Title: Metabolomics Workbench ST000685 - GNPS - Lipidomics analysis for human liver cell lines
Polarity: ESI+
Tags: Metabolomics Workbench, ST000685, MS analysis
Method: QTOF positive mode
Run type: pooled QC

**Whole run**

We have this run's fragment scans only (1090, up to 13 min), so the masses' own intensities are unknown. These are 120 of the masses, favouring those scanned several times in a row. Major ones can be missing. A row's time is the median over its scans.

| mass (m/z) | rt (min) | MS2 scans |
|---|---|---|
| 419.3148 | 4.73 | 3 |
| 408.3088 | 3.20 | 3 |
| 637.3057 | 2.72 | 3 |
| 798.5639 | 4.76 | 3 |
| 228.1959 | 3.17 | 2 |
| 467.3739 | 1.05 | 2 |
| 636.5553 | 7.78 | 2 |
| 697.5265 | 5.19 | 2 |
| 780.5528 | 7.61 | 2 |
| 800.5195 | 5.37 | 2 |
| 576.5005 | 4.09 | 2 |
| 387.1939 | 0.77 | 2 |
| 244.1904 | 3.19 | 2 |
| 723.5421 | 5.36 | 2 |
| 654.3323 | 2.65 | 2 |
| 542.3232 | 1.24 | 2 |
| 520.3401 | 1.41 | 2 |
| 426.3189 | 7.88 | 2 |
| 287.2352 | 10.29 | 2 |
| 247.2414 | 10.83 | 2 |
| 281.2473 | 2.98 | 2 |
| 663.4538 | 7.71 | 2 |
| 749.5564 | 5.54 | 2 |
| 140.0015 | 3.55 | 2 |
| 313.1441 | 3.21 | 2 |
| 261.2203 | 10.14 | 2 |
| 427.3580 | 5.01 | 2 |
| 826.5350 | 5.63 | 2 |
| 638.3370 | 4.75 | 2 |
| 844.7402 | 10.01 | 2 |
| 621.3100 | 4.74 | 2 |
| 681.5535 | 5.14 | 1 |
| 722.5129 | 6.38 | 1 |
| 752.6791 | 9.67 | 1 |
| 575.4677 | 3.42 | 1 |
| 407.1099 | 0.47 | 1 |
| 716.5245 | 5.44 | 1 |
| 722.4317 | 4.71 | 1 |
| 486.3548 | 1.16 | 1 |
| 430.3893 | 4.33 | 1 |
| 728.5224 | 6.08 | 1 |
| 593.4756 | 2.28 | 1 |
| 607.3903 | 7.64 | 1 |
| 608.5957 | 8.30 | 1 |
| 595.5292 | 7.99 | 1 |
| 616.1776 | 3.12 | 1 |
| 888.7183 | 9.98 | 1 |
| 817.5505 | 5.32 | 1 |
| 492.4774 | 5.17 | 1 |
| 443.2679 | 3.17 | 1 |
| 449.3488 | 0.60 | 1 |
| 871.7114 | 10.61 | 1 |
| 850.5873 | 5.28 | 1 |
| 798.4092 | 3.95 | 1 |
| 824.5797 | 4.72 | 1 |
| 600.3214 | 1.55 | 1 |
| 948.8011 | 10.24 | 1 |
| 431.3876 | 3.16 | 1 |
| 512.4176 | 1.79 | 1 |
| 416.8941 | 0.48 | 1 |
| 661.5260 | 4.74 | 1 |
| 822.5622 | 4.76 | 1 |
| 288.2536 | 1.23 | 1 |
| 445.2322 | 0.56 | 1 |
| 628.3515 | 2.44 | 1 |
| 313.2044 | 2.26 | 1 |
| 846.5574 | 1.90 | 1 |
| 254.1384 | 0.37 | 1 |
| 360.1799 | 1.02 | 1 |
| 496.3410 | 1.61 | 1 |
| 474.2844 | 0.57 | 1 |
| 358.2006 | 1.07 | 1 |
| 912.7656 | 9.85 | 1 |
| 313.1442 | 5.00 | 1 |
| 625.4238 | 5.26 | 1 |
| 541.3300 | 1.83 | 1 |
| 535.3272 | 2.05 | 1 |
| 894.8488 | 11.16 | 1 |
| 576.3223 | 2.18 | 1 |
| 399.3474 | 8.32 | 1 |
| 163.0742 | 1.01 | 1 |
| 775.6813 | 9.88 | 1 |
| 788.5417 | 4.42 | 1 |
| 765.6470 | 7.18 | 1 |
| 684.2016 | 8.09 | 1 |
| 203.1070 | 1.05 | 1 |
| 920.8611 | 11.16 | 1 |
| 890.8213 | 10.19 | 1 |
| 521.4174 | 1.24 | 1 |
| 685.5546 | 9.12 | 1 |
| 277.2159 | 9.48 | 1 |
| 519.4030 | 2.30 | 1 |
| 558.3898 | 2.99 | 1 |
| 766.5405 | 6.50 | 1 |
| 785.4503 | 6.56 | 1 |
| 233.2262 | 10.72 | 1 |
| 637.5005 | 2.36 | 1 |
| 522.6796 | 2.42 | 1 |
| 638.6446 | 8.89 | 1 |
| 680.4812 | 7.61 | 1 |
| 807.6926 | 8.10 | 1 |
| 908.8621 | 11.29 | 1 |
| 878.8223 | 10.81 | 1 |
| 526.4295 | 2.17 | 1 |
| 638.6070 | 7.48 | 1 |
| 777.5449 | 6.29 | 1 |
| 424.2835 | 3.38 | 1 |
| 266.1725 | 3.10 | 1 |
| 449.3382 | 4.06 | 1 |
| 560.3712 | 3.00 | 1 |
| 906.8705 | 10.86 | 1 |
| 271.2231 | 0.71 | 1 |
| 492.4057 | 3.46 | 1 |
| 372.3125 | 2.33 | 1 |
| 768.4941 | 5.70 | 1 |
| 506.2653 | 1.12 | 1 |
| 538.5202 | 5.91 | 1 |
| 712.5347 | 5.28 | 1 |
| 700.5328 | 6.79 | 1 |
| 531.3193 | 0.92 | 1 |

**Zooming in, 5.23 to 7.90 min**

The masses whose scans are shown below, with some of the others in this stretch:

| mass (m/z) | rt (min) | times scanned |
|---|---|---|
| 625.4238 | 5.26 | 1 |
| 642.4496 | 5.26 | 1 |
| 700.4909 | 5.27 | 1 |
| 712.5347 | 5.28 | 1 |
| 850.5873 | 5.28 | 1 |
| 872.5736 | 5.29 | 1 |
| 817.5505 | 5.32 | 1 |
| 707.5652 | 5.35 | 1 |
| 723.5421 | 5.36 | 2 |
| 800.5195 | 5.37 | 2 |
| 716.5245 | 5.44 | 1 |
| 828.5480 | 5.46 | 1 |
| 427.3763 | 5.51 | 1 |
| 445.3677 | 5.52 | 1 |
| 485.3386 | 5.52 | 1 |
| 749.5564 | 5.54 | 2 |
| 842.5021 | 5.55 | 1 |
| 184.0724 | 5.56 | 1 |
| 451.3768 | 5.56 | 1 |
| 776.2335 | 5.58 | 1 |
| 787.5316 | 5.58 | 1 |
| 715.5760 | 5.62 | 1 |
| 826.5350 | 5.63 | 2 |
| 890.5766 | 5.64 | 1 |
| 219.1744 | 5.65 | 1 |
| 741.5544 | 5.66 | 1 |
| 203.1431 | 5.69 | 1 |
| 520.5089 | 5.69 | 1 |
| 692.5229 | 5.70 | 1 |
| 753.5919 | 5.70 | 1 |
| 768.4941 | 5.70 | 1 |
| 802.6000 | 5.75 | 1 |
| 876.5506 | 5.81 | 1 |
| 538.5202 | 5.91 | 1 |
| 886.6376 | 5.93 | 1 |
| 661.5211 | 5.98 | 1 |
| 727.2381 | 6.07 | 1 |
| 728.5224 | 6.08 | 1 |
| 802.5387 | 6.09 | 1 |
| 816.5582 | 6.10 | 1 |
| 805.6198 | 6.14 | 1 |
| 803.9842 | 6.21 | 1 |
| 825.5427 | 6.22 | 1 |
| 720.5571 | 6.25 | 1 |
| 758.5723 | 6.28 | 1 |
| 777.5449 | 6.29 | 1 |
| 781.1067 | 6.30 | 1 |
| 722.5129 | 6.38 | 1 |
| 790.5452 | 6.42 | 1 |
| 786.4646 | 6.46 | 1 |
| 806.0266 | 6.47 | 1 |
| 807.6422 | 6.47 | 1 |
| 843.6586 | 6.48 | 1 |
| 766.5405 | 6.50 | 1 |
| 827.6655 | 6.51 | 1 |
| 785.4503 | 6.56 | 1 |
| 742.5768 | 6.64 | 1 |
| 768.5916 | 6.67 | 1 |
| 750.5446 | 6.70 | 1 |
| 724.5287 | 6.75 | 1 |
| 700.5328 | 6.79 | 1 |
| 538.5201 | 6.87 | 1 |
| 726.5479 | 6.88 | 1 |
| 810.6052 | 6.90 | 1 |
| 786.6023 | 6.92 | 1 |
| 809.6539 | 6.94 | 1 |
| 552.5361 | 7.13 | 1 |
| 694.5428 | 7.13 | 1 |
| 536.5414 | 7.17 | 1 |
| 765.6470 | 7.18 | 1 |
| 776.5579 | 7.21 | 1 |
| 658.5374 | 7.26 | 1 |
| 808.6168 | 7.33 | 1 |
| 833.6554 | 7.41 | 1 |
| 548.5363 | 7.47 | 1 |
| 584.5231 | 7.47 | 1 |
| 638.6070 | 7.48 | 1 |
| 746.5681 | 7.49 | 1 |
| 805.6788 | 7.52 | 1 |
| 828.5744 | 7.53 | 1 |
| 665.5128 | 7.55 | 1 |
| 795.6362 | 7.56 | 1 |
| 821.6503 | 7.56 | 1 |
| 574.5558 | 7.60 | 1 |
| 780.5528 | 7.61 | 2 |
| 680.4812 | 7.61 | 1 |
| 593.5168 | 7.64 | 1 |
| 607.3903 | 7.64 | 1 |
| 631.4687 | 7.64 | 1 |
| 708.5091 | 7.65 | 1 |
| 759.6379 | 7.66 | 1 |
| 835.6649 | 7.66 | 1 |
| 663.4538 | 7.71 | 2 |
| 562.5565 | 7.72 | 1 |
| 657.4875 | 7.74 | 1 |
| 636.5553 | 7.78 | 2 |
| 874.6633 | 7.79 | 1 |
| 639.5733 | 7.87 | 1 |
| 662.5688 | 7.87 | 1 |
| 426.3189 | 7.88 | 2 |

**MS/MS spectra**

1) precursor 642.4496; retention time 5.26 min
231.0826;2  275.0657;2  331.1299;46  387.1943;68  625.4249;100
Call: Ranked ion formulas (unconfirmed): C34H64N3O6S+ 0.51. The first would be C34H60N2O6S as [M+NH4]+. Under C34H64N3O6S+: assigned product ions: 625.4249 C34H61N2O6S+, 387.1943 C18H31N2O5S+.

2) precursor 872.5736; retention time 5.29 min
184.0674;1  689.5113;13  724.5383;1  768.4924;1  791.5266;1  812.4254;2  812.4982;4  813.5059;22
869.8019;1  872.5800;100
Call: Likely the lipid PC 40:6;O (C48H84NO9P, [M+Na]+).
Fragment ions:
- 813.5059: C45H75NaO9P+ (C3H9N lost)
- 872.5800: precursor

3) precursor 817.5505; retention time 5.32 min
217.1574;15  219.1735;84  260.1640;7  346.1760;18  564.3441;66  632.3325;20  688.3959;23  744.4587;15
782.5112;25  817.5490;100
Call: Likely formula C48H69N3O7 ([M+NH4]+, ion C48H73N4O7+). Likely class: Benzene and substituted derivatives.
Fragment ions:
- 217.1574: C15H21O+
- 219.1735: C15H23O+
- 260.1640: C16H22NO2+
- 346.1760: C18H24N3O4+
- 564.3441: C33H46N3O5+
- 632.3325: C36H46N3O7+
- 688.3959: C40H54N3O7+
- 744.4587: C44H62N3O7+ (C4H11N lost)
- 782.5112: C48H68N3O6+ (H2O + NH3 lost)
- 817.5490: precursor
Candidates for C48H69N3O7 [M+NH4]+, with the chance of each:
- 0.12 CC(C)(C)c1cc(Cn2c(=O)n(Cc3cc(C(C)(C)C)c(O)c(C(C)(C)C)c3)c(=O)n(C(O)c3cc(C(C)(C)C)c(O)c(C(C)(C)C)c3)c2=O)cc(C(C)(C)C)c1O (in silico)
- 0.04 CC(C)(C)c1cc(Cn2c(=O)n(Cc3cc(C(C)(C)C)c(O)c(C(C)(C)C)c3)c(=O)n(Cc3cc(C(C)(C)C)c(O)c(C(C)(C)CO)c3)c2=O)cc(C(C)(C)C)c1O (in silico)
- 0.84 other

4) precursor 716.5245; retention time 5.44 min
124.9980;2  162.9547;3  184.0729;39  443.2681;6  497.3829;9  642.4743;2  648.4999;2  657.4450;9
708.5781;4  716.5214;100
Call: Tentative composition C39H75NO8P+.
Fragment ions:
- 184.0729: C5H15NO4P+
- 657.4450: C36H66O8P+ (C3H9N lost)
- 716.5214: precursor

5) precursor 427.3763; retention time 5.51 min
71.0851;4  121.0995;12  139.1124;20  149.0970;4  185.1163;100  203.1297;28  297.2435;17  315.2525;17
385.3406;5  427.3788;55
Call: Likely formula C26H50O4 ([M+H]+, ion C26H51O4+). Likely class: Fatty Acyls.
Fragment ions:
- 139.1124: C9H15O+
- 185.1163: C10H17O3+
- 297.2435: C18H33O3+
- 315.2525: C18H35O4+
- 427.3788: precursor

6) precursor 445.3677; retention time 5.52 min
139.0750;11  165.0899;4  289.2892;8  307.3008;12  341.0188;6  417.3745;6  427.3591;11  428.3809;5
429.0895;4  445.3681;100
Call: The ion is C29H49O3+.
Fragment ions:
- 139.0750: C8H11O2+
- 165.0899: C10H13O2+
- 289.2892: C21H37+
- 307.3008: C21H39O+
- 417.3745: C28H49O2+ (CO lost)
- 445.3681: precursor

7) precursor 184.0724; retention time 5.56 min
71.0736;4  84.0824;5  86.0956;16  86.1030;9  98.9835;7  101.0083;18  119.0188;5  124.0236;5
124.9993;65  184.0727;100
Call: Losses from the precursor: C3H9N to 124.9993, H3PO4 to 86.0956. Low-mass fragments fit 86.0956 C5H12N+. Ranked ion formulas (unconfirmed): C5H15NO4P+ 0.47.

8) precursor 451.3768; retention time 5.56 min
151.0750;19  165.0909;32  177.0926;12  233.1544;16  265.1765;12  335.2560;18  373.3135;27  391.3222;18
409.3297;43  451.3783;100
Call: Losses from the precursor: C3H6 to 409.3297.

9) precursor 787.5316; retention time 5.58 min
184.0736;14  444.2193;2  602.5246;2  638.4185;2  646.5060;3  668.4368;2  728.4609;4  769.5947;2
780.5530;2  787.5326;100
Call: Tentative composition C42H77NO10P+. What was isolated is the M+1 isotope of that ion.

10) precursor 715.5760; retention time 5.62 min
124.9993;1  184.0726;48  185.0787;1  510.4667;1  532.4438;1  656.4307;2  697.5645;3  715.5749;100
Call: Level 3: SM 35:2;O2 | C40H79N2O6P | [M+H]+.
Fragment ions:
- 184.0726: C5H15NO4P+
- 697.5645: C40H78N2O5P+ (H2O lost)
- 715.5749: precursor

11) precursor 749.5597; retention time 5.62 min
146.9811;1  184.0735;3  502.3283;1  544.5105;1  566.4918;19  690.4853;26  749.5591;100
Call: Likely formula C41H79N2O6P ([M+Na]+, ion C41H79N2NaO6P+). Likely class: Sphingolipids.
Fragment ions:
- 690.4853: C38H70NNaO6P+ (C3H9N lost)
- 749.5591: precursor

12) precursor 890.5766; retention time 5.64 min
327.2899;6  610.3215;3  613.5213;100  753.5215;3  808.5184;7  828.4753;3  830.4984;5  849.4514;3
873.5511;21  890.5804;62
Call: Precursor ion composition C46H85NO13P+; no structure assigned.
Fragment ions:
- 327.2899: C20H39O3+
- 873.5511: C46H82O13P+ (NH3 lost)
- 890.5804: precursor

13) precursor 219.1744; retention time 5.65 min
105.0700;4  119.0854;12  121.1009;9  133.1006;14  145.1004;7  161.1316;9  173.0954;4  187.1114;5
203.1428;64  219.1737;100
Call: The ion is C15H23O+. Likely class: Benzene and substituted derivatives.
Fragment ions:
- 105.0700: C8H9+
- 119.0854: C9H11+
- 121.1009: C9H13+ (C6H10O lost)
- 133.1006: C10H13+ (C5H10O lost)
- 145.1004: C11H13+ (C4H10O lost)
- 161.1316: C12H17+ (C3H6O lost)
- 203.1428: C14H19O+ (CH4 lost)
- 219.1737: precursor

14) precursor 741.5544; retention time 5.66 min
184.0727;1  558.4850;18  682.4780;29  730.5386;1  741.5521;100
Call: Likely formula C39H79N2O7P ([M+Na]+, ion C39H79N2NaO7P+). Likely class: Sphingolipids.
Fragment ions:
- 682.4780: C36H70NNaO7P+ (C3H9N lost)
- 741.5521: precursor

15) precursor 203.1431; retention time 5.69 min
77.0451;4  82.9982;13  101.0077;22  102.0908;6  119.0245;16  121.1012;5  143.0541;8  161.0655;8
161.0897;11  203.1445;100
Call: Low-mass fragments fit 121.1012 C9H13+.

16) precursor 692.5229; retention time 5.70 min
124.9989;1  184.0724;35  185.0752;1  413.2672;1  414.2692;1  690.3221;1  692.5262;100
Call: Lipid: PC 29:0 (C37H74NO8P, [M+H]+).
Fragment ions:
- 184.0724: C5H15NO4P+
- 692.5262: precursor

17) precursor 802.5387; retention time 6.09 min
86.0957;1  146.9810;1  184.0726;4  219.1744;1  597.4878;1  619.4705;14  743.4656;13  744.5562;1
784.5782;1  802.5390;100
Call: Likely the lipid PC 36:5 (C44H78NO8P, [M+Na]+).
Fragment ions:
- 146.9810: C2H5NaO4P+
- 219.1744: C15H23O+
- 802.5390: precursor

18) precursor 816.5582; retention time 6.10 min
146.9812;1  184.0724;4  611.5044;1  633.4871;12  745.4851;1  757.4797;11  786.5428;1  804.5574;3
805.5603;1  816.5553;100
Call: Likely formula C45H80NO8P ([M+Na]+, ion C45H80NNaO8P+). Likely class: Glycerophospholipids.
Fragment ions:
- 146.9812: C2H5NaO4P+
- 757.4797: C42H71NaO8P+ (C3H9N lost)
- 786.5428: C44H78NNaO7P+ (CH2O lost)
- 816.5553: precursor

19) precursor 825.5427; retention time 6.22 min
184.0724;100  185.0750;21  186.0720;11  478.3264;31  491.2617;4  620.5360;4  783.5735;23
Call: Tentative composition C44H78N2O10P+.
Fragment ions:
- 184.0724: C5H15NO4P+
- 478.3264: C24H49NO6P+

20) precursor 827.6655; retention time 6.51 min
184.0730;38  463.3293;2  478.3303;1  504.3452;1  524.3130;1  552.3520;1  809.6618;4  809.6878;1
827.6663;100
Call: Tentative composition C47H92N2O7P+.
Fragment ions:
- 184.0730: C5H15NO4P+
- 463.3293: C23H48N2O5P+
- 827.6663: precursor

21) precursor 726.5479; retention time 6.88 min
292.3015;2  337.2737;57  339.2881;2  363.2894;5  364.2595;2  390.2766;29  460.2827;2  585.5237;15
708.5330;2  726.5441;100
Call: Lipid PE O-36:4 (C41H76NO7P, [M+H]+); chains and positions are not fixed.
Fragment ions:
- 337.2737: C21H37O3+
- 363.2894: C23H39O3+
- 585.5237: C39H69O3+
- 726.5441: precursor

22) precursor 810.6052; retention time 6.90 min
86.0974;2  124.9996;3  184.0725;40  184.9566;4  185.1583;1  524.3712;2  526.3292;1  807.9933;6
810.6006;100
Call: [M+H]+ of PC 38:4, C46H84NO8P (rule-based lipid annotation).
Fragment ions:
- 124.9996: C2H6O4P+
- 184.0725: C5H15NO4P+
- 524.3712: C26H55NO7P+
- 810.6006: precursor

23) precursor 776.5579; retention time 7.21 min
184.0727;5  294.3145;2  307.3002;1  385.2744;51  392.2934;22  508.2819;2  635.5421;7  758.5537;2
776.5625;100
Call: The ion is C45H79NO7P+. Likely class: Glycerophospholipids.
Fragment ions:
- 184.0727: C5H15NO4P+
- 385.2744: C25H37O3+
- 635.5421: C43H71O3+
- 776.5625: precursor

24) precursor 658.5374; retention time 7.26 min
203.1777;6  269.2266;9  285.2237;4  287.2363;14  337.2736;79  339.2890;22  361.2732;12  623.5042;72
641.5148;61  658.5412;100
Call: [M+NH4]+ of C41H68O5. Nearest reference: DG 18:2_20:4; the fit is partial. (diacylglycerol).
Fragment ions:
- 203.1777: C15H23+
- 269.2266: C20H29+
- 287.2363: C20H31O+
- 337.2736: C21H37O3+
- 339.2890: C21H39O3+
- 361.2732: C23H37O3+
- 623.5042: C41H67O4+ (H2O + NH3 lost)
- 641.5148: C41H69O5+ (NH3 lost)
- 658.5412: precursor

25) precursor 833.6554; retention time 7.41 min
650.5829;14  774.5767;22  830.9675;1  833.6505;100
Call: Lipid SM 42:3;O2 (C47H91N2O6P, [M+Na]+); chains and positions are not fixed.
Fragment ions:
- 774.5767: C44H82NNaO6P+ (C3H9N lost)
- 833.6505: precursor

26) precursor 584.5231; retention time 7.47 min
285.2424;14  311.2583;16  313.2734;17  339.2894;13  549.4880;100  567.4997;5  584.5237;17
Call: Likely formula C35H66O5 ([M+NH4]+, ion C35H70NO5+). Likely class: Glycerolipids.
Fragment ions:
- 285.2424: C17H33O3+
- 311.2583: C19H35O3+
- 313.2734: C19H37O3+
- 339.2894: C21H39O3+
- 549.4880: C35H65O4+ (H2O + NH3 lost)
- 567.4997: C35H67O5+ (NH3 lost)
- 584.5237: precursor

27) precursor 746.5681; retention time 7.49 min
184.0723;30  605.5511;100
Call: The ion is C41H81NO8P+. Likely class: Glycerophospholipids.
Fragment ions:
- 184.0723: C5H15NO4P+
- 605.5511: C39H73O4+

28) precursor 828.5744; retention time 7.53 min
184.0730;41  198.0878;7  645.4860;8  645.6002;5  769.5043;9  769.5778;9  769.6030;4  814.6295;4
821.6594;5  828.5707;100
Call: Tentative composition C45H83NO10P+.
Fragment ions:
- 184.0730: C5H15NO4P+
- 198.0878: C6H17NO4P+
- 769.5043: C42H74O10P+ (C3H9N lost)
- 828.5707: precursor

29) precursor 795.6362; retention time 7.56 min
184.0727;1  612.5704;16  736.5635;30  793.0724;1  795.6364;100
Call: Likely formula C44H89N2O6P ([M+Na]+, ion C44H89N2NaO6P+). Likely class: Sphingolipids.
Fragment ions:
- 736.5635: C41H80NNaO6P+ (C3H9N lost)
- 795.6364: precursor

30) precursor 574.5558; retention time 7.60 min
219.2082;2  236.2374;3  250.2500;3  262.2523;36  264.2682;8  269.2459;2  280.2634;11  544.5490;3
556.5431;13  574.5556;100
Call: The ion is C38H72NO2+. Likely class: Fatty Acyls.
Fragment ions:
- 236.2374: C16H30N+
- 262.2523: C18H32N+
- 264.2682: C18H34N+
- 269.2459: C17H33O2+
- 280.2634: C18H34NO+
- 556.5431: C38H70NO+ (H2O lost)
- 574.5556: precursor

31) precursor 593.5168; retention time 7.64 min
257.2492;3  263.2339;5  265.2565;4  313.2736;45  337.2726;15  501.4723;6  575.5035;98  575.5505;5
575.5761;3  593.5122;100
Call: Likely formula C37H68O5 ([M+H]+, ion C37H69O5+). Likely class: Glycerolipids.
Fragment ions:
- 313.2736: C19H37O3+
- 337.2726: C21H37O3+
- 575.5035: C37H67O4+ (H2O lost)
- 593.5122: precursor

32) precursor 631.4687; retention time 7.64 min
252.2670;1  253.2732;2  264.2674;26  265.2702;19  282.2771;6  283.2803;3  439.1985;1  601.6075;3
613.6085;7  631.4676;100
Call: Comes out with scan 31, and together they fit one molecule, C37H68O5, as [M+H]+ there and [M+K]+ here. So this ion is probably C37H68KO5+.

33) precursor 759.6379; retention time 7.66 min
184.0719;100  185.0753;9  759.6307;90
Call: Likely formula C43H87N2O6P ([M+H]+, ion C43H88N2O6P+). Likely class: Sphingolipids.
Fragment ions:
- 184.0719: C5H15NO4P+
- 759.6307: precursor

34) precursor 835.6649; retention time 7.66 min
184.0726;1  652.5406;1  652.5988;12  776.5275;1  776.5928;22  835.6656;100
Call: Lipid SM 42:2;O2 (C47H93N2O6P, [M+Na]+); chains and positions are not fixed.
Fragment ions:
- 776.5928: C44H84NNaO6P+ (C3H9N lost)
- 835.6656: precursor

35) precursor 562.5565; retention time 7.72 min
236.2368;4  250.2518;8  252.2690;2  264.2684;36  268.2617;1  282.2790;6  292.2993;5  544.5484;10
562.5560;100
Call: Lipid: Cer 18:1;O2/19:0 (C37H73NO3, [M+H-H2O]+). Double-bond positions are not determined.
Fragment ions:
- 236.2368: C16H30N+
- 250.2518: C17H32N+
- 252.2690: C17H34N+
- 264.2684: C18H34N+
- 282.2790: C18H36NO+
- 292.2993: C20H38N+
- 562.5560: precursor

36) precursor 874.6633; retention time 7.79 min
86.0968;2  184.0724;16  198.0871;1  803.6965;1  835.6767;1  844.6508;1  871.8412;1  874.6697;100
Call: Likely formula C52H92NO7P ([M+H]+, ion C52H93NO7P+).
Fragment ions:
- 86.0968: C5H12N+
- 184.0724: C5H15NO4P+
- 844.6508: C51H91NO6P+ (CH2O lost)
- 874.6697: precursor

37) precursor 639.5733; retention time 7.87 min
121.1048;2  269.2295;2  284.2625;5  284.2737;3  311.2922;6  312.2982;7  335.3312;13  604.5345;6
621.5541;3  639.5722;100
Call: Losses from the precursor: H2O + NH3 to 604.5345.

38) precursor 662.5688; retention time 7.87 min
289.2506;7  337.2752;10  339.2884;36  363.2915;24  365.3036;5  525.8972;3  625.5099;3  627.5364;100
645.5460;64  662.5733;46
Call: The ion is C41H76NO5+. Likely class: Glycerolipids.
Fragment ions:
- 289.2506: C20H33O+
- 337.2752: C24H35N+•
- 339.2884: C21H39O3+
- 363.2915: C26H37N+•
- 365.3036: C23H41O3+
- 627.5364: C41H71O4+ (H2O + NH3 lost)
- 645.5460: C41H73O5+ (NH3 lost)
- 662.5733: precursor

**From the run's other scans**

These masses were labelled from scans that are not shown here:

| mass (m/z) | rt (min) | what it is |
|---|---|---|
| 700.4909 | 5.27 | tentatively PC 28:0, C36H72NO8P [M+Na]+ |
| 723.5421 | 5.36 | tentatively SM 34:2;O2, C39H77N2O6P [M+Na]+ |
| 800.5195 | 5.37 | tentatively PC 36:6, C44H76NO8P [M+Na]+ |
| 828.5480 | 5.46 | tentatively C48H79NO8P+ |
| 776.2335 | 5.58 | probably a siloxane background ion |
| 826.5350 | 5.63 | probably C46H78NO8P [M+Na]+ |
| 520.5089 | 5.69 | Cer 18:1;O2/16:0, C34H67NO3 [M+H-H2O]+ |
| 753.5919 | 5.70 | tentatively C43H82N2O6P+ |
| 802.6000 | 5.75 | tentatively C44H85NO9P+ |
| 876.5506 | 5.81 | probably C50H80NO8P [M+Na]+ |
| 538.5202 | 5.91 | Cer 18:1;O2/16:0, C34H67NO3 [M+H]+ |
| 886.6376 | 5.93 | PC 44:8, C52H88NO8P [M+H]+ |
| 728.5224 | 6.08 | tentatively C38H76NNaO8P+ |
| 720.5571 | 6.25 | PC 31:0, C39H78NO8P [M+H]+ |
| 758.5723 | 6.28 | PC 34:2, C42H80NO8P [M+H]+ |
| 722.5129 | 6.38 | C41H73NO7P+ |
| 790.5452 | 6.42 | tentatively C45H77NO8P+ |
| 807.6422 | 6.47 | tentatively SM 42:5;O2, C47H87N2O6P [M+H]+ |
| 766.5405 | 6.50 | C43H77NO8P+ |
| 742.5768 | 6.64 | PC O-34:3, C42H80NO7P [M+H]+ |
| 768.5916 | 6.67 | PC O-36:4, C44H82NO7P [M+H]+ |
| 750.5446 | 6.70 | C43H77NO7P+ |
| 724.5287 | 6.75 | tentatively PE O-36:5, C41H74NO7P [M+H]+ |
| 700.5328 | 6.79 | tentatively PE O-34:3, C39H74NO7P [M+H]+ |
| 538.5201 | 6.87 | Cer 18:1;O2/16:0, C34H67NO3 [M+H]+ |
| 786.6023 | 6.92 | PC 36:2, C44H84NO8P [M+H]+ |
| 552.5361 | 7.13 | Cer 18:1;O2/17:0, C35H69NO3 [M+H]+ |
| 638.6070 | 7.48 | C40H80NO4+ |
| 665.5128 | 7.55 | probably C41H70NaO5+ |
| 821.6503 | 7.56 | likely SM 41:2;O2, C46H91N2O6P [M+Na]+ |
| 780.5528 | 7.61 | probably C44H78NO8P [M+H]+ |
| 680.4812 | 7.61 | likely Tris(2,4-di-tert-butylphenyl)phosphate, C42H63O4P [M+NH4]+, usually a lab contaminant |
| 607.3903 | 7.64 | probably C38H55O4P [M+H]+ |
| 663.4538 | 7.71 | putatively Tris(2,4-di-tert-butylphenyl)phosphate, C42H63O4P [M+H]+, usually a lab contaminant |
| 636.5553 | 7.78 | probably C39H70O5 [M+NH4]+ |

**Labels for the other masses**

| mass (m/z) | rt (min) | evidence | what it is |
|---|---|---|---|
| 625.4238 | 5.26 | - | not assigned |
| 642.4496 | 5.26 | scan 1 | not assigned |
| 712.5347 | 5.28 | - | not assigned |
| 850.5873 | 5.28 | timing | probably [M+H]+ of the molecule that gives 872.5736 (likely PC 40:6;O) |
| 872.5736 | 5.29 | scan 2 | likely PC 40:6;O, C48H84NO9P [M+Na]+ |
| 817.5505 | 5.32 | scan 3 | probably C48H69N3O7 [M+NH4]+ |
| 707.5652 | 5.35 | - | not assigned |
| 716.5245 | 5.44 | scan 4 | tentatively C39H75NO8P+ |
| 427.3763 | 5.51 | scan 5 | probably C26H50O4 [M+H]+ |
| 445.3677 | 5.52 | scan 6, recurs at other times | C29H49O3+ (perhaps background, or a peak's tail) |
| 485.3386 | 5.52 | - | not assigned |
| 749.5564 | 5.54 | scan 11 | probably C41H79N2O6P [M+Na]+ |
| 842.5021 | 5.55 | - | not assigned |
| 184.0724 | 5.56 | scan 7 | not assigned |
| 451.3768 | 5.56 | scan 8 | not assigned |
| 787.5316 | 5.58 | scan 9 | perhaps an isotope peak of C42H77NO10P+ |
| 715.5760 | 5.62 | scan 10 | SM 35:2;O2, C40H79N2O6P [M+H]+ |
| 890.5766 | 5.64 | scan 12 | C46H85NO13P+ |
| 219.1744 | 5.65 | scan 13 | C15H23O+ |
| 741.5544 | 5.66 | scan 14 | probably C39H79N2O7P [M+Na]+ |
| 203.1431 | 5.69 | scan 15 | not assigned |
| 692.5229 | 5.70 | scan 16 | PC 29:0, C37H74NO8P [M+H]+ |
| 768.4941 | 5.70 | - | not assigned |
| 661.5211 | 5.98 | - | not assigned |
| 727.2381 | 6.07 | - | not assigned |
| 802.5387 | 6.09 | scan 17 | likely PC 36:5, C44H78NO8P [M+Na]+ |
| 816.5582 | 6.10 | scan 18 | probably C45H80NO8P [M+Na]+ |
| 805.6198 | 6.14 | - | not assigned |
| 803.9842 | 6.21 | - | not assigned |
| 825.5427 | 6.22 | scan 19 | tentatively C44H78N2O10P+ |
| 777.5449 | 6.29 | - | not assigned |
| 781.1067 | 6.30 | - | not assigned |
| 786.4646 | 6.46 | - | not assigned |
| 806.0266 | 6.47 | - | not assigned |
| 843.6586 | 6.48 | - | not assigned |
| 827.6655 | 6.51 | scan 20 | tentatively C47H92N2O7P+ |
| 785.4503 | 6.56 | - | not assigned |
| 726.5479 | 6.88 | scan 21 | PE O-36:4, C41H76NO7P [M+H]+ |
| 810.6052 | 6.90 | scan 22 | PC 38:4, C46H84NO8P [M+H]+ |
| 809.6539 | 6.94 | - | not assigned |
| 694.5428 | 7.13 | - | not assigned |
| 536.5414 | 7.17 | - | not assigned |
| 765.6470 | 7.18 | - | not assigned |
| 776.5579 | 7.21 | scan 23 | C45H79NO7P+ |
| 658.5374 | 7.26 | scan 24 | tentatively DG 18:2_20:4 or an isomer, C41H68O5 [M+NH4]+ |
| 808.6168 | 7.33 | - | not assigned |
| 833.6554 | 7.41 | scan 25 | SM 42:3;O2, C47H91N2O6P [M+Na]+ |
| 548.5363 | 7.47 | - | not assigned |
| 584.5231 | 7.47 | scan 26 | probably C35H66O5 [M+NH4]+ |
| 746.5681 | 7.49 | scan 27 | C41H81NO8P+ |
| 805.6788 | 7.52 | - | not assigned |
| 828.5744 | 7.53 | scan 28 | tentatively C45H83NO10P+ |
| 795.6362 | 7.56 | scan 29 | probably C44H89N2O6P [M+Na]+ |
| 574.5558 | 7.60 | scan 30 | C38H72NO2+ |
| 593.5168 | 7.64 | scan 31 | probably C37H68O5 [M+H]+ |
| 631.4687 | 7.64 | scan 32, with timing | probably [M+K]+ of the molecule that gives 593.5168 (C37H68O5) |
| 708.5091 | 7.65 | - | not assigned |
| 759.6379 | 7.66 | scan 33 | probably C43H87N2O6P [M+H]+ |
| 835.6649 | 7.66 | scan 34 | SM 42:2;O2, C47H93N2O6P [M+Na]+ |
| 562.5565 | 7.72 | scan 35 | Cer 18:1;O2/19:0, C37H73NO3 [M+H-H2O]+ |
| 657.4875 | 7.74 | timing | probably [M+K]+ of the molecule that gives 636.5553 (C39H70O5) |
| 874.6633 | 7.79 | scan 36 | probably C52H92NO7P [M+H]+ |
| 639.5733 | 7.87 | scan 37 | not assigned |
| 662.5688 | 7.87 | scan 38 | C41H76NO5+ |
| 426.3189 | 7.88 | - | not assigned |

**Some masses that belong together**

- At 5.29 min, 2 masses probably come from one molecule, likely PC 40:6;O (C48H84NO9P): 872.5736 [M+Na]+ and 850.5873 [M+H]+.
- At 7.64 min, 2 masses probably come from one molecule, C37H68O5: 593.5168 [M+H]+ and 631.4687 [M+K]+.
- At 7.78 min, 2 masses probably come from one molecule, C39H70O5: 636.5553 [M+NH4]+ and 657.4875 [M+K]+.